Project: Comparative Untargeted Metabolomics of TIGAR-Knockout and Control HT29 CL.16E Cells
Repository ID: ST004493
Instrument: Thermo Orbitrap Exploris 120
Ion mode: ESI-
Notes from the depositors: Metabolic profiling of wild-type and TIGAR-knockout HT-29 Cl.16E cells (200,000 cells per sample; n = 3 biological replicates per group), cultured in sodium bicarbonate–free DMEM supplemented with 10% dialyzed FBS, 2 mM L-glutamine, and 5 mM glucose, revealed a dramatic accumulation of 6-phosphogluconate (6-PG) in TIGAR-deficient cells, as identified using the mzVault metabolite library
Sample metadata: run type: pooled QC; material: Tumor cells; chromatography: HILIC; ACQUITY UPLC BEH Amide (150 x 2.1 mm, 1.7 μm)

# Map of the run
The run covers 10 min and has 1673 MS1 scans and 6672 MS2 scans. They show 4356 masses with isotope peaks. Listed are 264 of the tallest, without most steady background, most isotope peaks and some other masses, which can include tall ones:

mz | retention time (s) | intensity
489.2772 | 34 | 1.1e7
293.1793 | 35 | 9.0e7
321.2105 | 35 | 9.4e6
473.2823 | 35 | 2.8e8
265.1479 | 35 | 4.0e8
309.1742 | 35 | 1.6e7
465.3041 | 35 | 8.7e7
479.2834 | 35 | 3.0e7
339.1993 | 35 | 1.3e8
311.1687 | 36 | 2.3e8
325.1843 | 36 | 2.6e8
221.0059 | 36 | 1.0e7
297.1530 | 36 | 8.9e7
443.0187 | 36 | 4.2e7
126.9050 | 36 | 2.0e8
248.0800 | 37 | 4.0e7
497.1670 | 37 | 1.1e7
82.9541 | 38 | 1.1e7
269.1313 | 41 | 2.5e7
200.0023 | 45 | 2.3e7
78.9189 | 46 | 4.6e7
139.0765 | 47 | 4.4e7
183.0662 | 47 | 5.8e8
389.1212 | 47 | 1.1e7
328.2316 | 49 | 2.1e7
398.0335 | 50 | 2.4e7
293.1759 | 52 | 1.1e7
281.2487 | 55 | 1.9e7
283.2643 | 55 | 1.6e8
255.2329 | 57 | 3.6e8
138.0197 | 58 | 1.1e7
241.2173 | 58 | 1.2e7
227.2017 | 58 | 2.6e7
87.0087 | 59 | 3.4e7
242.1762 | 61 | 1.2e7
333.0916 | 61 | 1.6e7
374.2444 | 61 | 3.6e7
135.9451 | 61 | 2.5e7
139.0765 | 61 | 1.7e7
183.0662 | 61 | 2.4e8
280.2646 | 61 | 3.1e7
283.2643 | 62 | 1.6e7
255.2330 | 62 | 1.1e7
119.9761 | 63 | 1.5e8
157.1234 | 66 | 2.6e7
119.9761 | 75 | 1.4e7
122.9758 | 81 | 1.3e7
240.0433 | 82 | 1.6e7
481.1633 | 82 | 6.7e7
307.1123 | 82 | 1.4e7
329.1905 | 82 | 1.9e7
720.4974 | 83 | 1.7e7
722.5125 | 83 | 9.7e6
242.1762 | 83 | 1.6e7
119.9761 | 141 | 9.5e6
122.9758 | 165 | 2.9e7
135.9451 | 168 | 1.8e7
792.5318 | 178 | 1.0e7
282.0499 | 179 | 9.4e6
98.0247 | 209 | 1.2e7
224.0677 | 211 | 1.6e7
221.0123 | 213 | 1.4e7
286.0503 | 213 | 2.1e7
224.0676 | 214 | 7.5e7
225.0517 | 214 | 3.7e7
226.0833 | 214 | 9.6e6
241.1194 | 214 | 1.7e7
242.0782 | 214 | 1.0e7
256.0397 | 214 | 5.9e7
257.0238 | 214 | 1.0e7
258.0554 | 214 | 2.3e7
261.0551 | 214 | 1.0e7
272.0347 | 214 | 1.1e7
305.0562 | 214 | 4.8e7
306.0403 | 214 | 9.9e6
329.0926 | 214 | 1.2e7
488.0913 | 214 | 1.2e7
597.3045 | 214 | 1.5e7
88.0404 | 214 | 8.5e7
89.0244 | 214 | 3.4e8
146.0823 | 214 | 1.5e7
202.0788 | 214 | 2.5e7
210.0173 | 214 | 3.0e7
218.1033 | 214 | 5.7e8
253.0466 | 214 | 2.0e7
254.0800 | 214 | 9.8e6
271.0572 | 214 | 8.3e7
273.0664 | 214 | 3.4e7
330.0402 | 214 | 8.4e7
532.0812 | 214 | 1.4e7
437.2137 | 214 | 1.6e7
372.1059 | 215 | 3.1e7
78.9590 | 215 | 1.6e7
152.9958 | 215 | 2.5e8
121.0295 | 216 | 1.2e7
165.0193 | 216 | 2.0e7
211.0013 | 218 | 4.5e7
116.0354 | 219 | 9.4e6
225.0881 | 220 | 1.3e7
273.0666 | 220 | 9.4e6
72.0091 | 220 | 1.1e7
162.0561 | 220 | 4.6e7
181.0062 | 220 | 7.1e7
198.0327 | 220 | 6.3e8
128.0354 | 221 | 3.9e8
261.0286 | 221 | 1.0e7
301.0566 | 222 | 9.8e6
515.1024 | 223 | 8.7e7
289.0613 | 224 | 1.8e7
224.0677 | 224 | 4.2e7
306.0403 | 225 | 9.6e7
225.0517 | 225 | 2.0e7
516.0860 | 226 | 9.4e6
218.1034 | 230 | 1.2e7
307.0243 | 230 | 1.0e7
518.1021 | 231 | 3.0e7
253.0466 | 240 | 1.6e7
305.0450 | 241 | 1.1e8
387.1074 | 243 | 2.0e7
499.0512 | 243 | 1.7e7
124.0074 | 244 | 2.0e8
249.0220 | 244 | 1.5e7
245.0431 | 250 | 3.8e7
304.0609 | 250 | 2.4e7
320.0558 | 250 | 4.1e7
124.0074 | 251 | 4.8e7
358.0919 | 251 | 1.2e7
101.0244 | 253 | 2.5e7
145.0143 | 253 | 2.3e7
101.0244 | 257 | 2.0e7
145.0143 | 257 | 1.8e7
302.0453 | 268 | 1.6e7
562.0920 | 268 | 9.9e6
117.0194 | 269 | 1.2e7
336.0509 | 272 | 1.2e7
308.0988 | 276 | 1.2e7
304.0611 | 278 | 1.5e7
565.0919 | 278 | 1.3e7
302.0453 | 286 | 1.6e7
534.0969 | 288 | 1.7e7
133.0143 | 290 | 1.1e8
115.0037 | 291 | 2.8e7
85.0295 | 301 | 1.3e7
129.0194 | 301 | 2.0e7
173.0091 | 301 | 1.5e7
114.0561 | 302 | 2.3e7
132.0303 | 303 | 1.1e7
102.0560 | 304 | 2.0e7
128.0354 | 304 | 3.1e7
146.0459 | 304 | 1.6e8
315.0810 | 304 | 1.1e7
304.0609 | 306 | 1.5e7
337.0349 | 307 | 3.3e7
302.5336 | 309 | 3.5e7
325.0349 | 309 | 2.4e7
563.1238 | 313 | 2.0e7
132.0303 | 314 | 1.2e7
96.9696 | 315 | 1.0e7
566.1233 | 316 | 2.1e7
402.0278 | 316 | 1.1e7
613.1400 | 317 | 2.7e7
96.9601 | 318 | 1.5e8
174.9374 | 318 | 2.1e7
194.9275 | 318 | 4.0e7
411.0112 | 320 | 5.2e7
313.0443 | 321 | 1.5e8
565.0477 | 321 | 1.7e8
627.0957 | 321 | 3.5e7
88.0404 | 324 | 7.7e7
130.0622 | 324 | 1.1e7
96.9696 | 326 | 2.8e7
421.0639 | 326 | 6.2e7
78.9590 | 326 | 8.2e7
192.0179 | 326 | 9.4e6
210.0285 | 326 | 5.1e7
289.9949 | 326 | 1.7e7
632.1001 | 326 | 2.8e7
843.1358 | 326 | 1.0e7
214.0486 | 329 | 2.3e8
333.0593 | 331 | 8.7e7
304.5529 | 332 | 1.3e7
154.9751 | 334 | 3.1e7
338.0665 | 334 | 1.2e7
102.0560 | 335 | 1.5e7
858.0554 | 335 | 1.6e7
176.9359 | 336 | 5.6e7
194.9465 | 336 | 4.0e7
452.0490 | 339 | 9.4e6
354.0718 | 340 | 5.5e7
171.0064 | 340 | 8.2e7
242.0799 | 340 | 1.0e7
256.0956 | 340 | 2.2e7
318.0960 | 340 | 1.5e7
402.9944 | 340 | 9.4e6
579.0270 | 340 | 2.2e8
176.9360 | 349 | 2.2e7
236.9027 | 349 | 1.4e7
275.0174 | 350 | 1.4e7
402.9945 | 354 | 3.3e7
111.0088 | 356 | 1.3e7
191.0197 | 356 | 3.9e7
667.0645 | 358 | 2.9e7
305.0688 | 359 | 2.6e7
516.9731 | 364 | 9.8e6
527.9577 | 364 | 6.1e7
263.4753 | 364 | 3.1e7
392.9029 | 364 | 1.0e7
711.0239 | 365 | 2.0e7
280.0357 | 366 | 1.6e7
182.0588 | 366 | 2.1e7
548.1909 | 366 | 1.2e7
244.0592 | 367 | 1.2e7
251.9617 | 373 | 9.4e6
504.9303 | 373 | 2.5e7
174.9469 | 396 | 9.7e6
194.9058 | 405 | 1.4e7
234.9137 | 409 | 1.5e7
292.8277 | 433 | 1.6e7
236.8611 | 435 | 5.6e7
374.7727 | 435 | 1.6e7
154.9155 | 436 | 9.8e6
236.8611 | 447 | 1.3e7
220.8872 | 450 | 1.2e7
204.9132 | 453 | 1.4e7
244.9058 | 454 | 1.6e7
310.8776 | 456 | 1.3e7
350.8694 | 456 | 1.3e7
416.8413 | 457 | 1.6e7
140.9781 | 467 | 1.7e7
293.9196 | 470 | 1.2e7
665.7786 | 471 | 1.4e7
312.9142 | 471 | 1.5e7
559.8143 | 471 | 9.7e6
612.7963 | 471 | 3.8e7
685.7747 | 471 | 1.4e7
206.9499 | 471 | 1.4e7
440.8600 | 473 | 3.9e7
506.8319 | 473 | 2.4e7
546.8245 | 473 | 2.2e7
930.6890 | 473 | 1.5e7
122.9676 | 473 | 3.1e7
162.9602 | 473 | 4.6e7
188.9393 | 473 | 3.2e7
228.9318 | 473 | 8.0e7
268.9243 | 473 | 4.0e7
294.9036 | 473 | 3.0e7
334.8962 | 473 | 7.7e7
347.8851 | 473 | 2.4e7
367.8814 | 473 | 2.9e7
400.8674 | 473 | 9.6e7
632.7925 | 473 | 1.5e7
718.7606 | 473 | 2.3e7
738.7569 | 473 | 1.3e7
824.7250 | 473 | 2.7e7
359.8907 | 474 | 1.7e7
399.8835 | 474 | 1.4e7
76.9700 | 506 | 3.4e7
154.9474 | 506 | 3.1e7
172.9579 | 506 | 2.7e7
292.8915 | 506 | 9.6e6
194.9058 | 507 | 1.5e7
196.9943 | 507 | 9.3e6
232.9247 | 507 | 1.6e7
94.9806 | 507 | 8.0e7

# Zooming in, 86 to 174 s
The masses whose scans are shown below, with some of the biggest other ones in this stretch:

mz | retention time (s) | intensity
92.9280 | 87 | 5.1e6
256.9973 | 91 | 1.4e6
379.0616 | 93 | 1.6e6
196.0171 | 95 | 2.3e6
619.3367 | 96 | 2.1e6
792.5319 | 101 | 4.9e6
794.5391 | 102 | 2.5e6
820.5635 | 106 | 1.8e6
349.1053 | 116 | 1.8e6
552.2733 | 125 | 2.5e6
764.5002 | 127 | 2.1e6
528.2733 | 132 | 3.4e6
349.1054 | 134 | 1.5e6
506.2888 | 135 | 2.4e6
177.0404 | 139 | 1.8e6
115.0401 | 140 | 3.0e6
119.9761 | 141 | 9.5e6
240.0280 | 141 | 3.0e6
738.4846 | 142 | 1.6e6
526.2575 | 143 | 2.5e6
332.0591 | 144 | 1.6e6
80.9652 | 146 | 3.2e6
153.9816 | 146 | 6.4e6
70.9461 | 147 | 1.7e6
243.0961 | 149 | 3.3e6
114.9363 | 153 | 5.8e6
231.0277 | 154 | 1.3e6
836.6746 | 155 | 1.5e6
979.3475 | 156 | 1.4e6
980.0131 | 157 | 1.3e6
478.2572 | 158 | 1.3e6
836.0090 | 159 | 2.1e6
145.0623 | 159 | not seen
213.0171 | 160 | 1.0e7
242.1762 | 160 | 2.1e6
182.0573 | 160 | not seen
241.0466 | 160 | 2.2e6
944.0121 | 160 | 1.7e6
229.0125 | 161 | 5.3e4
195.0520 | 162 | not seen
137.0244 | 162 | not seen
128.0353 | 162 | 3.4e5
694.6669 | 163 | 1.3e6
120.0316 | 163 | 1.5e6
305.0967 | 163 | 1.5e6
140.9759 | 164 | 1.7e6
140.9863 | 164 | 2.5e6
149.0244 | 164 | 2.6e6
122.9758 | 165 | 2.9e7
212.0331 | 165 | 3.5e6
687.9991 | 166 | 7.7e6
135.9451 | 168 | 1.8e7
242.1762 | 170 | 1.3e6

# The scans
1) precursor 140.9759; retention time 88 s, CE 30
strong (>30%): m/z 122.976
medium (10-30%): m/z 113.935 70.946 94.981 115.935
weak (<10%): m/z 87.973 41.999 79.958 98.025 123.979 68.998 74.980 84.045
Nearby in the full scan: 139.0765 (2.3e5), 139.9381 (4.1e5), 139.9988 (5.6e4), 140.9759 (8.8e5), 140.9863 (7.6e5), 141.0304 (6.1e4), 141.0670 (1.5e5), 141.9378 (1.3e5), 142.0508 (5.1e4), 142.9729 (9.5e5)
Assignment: Reads as inorganic or metal-containing ion. The spectrum may be mixed.

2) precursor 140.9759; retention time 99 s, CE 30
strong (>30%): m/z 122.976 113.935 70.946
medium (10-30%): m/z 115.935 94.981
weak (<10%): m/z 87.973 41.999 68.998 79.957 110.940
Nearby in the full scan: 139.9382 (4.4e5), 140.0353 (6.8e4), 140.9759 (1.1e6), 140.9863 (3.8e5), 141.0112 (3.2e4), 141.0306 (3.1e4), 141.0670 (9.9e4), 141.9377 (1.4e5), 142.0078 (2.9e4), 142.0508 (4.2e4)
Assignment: Reads as inorganic or metal-containing ion.

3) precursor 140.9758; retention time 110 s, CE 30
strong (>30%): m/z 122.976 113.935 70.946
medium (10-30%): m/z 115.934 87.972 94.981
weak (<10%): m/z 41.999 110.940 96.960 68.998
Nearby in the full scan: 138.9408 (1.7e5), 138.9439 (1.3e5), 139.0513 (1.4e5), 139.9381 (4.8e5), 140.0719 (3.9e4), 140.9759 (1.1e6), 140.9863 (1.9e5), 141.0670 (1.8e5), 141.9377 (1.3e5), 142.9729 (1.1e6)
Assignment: Reads as inorganic or metal-containing ion.

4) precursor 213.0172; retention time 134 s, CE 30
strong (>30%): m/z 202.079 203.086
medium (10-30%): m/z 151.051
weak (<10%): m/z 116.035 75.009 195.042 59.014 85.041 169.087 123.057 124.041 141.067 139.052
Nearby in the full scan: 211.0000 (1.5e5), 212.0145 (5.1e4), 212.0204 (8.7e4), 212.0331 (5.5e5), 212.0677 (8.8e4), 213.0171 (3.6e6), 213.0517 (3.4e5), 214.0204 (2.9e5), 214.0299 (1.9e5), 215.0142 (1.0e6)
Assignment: Composition C6H10ClO6-; not identified further. This ion alone may not settle the call. Much of the strong signal is not assigned to this ion.

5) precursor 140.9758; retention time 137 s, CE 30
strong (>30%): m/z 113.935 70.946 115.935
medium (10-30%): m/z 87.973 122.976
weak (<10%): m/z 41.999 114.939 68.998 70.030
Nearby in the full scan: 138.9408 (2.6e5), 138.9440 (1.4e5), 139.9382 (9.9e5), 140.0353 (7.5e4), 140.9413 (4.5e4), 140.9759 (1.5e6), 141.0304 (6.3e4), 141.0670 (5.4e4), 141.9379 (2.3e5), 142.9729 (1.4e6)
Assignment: Reads as inorganic or metal-containing ion.

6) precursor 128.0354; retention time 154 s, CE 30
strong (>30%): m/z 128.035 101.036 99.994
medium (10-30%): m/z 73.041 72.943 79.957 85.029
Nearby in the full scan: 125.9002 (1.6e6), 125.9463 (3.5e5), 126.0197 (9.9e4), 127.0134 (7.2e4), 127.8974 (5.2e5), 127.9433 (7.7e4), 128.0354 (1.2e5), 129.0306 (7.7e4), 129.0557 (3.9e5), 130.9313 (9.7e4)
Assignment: Losses from the precursor: HNCO to 85.029. Tentative composition C5H6NO3-. The spectrum may be mixed.

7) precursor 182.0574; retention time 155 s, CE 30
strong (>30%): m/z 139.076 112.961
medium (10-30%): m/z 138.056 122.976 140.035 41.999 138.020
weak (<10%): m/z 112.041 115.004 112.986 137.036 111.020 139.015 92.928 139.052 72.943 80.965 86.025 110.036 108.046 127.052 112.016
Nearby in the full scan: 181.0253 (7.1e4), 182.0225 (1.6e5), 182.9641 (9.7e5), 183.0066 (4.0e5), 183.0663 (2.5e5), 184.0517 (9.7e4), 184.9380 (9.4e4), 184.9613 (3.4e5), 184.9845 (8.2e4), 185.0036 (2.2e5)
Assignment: By mass alone: 140.035 C6H6NO3-, 138.056 C7H8NO2-, 115.004 C4H3O4-, 112.041 C5H6NO2-, 111.020 C4H3N2O2-.

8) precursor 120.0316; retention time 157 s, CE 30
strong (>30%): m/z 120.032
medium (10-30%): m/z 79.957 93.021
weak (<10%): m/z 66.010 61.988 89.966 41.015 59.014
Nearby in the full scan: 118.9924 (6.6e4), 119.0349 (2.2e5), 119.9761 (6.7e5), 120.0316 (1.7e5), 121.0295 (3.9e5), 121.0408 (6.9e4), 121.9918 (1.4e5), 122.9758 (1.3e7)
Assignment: Losses from the precursor: HCN to 93.021. Tentative composition C4H2N5-. The spectrum may be mixed.

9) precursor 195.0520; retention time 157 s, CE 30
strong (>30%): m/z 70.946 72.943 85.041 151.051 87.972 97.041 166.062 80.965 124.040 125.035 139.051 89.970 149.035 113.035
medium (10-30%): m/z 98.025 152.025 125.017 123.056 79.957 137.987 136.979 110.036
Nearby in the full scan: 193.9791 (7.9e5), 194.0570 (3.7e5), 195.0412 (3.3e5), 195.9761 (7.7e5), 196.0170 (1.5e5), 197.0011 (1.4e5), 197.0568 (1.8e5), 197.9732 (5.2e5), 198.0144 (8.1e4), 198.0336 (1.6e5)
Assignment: By mass alone: 139.051 C6H7N2O2-, 125.035 C5H5N2O2-, 124.040 C6H6NO2-, 97.041 C4H5N2O-, 85.041 C3H5N2O-.

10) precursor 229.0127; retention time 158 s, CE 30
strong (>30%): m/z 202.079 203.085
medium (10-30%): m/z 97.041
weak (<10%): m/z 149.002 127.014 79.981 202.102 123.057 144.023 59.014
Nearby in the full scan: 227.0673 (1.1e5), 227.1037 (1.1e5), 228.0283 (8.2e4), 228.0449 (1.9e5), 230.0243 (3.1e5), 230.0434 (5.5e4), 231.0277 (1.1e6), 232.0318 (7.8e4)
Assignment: By mass alone: 97.041 C4H5N2O-, 59.014 C2H3O2-.

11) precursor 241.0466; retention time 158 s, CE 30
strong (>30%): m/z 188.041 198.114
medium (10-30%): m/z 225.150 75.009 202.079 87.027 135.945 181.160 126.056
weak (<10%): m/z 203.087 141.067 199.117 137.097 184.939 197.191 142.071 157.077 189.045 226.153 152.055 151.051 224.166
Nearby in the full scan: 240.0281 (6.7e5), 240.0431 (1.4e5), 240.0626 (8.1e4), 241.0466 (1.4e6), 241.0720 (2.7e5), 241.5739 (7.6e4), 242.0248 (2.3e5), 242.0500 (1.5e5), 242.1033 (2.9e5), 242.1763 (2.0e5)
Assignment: Composition C9H9N2O6-; not identified further. This scan alone may not settle the call. Much of the strong signal is not assigned to this ion.

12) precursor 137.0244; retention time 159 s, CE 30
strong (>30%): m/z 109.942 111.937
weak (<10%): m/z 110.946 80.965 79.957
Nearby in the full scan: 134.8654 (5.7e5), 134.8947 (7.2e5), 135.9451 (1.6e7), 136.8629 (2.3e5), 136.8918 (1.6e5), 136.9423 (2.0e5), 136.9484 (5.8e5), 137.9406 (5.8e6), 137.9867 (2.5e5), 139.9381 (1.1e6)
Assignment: C7H5O3-; most likely C7H6O3 as [M-H]-. No structure assigned. Much of the strong signal is not assigned to this ion.

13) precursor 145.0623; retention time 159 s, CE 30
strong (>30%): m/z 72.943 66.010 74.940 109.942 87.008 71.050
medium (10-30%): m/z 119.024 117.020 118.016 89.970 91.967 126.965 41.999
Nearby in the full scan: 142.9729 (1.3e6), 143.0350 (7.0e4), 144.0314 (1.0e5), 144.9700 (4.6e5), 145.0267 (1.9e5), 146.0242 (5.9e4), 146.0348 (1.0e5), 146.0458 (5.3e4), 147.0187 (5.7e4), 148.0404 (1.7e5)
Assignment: By mass alone: 87.008 C3H3O3-, 71.050 C4H7O-.

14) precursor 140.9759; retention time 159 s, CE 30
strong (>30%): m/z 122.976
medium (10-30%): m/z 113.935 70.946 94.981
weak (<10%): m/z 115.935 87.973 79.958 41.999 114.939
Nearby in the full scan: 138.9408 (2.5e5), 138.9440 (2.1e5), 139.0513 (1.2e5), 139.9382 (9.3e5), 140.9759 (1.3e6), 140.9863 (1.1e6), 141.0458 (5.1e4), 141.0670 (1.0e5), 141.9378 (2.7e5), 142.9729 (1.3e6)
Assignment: Reads as inorganic or metal-containing ion.

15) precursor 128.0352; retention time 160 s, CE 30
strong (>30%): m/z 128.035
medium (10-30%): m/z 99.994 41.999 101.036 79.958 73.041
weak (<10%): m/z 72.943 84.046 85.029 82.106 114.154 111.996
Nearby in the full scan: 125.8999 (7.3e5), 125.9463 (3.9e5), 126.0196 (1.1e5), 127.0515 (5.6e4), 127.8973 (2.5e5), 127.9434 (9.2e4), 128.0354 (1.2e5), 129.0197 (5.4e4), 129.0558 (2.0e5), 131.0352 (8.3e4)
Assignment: Losses from the precursor: HNCO to 85.029, CO2 to 84.046. Tentative composition C5H6NO3-. The spectrum may be mixed.

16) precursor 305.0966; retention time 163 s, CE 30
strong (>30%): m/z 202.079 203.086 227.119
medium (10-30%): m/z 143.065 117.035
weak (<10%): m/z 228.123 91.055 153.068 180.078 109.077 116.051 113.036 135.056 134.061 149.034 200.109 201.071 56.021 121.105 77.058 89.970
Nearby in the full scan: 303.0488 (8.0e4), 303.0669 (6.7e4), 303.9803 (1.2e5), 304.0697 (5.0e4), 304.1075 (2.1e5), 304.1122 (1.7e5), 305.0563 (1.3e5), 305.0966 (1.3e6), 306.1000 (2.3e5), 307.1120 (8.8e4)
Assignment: Tentative composition C15H17N2O3S-. This ion alone may not settle the call.

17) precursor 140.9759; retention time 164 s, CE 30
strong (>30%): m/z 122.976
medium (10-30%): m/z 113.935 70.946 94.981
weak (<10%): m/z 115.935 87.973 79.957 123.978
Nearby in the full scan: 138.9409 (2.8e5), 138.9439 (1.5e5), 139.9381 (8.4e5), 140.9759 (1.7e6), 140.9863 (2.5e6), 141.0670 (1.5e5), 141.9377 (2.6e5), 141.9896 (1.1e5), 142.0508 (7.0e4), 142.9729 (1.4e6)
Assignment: Reads as inorganic or metal-containing ion. The spectrum may be mixed.

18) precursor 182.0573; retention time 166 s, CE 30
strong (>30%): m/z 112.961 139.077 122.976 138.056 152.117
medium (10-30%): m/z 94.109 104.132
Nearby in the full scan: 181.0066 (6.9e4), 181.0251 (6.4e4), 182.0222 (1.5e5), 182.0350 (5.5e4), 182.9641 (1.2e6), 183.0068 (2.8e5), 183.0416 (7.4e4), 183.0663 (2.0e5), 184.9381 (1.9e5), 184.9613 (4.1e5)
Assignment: Tentative composition C7H8N3O3-. This ion alone may not settle the call. Much of the strong signal is not assigned to this ion.

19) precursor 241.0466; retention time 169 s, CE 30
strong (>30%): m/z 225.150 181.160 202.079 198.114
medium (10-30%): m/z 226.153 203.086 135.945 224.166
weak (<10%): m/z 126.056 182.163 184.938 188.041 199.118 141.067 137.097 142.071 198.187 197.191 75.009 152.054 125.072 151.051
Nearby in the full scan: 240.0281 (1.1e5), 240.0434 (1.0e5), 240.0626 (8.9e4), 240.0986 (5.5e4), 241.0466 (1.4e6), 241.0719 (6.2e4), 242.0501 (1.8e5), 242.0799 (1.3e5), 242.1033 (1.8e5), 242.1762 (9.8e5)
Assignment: Composition C9H9N2O6-; not identified further. This scan alone may not settle the call. Much of the strong signal is not assigned to this ion.

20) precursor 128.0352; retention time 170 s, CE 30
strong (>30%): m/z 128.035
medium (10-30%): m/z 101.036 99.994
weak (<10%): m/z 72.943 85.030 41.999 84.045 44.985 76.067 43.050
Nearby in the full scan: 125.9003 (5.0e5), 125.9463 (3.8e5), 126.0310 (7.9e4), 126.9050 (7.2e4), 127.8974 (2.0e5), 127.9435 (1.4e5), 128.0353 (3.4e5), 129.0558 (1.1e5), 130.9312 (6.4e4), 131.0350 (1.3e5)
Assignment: Losses from the precursor: HNCO to 85.030, CO2 to 84.045. Tentative composition C5H6NO3-. The spectrum may be mixed.

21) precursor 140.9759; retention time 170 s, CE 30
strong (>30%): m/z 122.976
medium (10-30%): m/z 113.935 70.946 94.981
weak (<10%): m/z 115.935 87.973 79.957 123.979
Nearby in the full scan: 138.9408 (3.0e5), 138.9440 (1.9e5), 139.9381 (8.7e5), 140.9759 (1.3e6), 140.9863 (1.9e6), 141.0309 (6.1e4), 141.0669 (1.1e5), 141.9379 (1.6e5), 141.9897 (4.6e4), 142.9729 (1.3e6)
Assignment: Reads as inorganic or metal-containing ion. The spectrum may be mixed.

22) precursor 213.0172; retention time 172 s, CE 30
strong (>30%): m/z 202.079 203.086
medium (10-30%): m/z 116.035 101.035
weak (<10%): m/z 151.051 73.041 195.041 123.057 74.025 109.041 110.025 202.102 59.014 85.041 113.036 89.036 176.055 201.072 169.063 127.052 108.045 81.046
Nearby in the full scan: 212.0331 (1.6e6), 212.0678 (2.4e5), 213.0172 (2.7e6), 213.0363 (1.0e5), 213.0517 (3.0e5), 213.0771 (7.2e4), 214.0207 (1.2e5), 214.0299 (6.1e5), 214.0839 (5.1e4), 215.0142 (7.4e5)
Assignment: Composition C6H10ClO6-; not identified further. This scan alone may not settle the call. Much of the strong signal is not assigned to this ion.

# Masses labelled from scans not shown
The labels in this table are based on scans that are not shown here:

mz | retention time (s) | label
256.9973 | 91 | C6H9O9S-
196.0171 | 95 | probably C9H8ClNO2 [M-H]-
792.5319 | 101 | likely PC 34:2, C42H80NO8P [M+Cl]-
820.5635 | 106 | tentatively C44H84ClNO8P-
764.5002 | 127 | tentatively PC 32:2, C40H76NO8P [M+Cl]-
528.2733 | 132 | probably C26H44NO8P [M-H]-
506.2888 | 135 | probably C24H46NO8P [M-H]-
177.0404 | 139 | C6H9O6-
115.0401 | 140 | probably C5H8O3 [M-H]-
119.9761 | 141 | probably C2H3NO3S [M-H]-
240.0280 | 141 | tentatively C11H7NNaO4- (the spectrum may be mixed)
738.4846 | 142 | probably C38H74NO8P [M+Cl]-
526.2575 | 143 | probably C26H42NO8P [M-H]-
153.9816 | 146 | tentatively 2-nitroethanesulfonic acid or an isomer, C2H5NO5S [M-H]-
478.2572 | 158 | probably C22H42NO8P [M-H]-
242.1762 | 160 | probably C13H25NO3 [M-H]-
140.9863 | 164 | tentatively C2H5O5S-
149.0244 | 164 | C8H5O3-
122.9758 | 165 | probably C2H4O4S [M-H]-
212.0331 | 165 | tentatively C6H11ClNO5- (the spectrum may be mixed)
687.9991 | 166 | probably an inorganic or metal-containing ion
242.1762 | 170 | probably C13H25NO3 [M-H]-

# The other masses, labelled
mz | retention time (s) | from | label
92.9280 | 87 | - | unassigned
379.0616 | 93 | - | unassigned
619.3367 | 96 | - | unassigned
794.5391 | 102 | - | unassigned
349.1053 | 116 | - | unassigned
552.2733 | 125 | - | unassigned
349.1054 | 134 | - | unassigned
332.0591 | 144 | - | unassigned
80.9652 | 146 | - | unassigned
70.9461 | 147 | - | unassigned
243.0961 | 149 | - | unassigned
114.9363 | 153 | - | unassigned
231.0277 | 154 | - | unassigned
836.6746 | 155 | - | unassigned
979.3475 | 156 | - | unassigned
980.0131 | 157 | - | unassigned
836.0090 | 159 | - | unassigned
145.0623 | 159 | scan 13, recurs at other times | unassigned (perhaps background, or a peak's tail)
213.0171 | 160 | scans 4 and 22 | probably C6H10ClO6- (the spectrum may be mixed)
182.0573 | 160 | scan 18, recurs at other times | tentatively C7H8N3O3- (the spectrum may be mixed) (not in the survey scan, so doubtful) (perhaps background, or a peak's tail)
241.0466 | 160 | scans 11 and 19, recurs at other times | probably C9H9N2O6- (the spectrum may be mixed) (perhaps background, or a peak's tail)
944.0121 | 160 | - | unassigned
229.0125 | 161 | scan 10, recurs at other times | unassigned (perhaps background, or a peak's tail)
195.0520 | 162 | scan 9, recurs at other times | unassigned (perhaps background, or a peak's tail)
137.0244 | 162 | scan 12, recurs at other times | probably C7H6O3 [M-H]- (the spectrum may be mixed) (not in the survey scan, so doubtful) (perhaps background, or a peak's tail)
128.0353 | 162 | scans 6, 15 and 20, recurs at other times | tentatively C5H6NO3- (the spectrum may be mixed) (perhaps background, or a peak's tail)
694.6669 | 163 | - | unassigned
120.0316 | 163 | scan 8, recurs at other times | tentatively C4H2N5- (the spectrum may be mixed) (perhaps background, or a peak's tail)
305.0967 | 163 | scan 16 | tentatively C15H17N2O3S-
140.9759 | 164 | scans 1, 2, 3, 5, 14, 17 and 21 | probably an inorganic or metal-containing ion
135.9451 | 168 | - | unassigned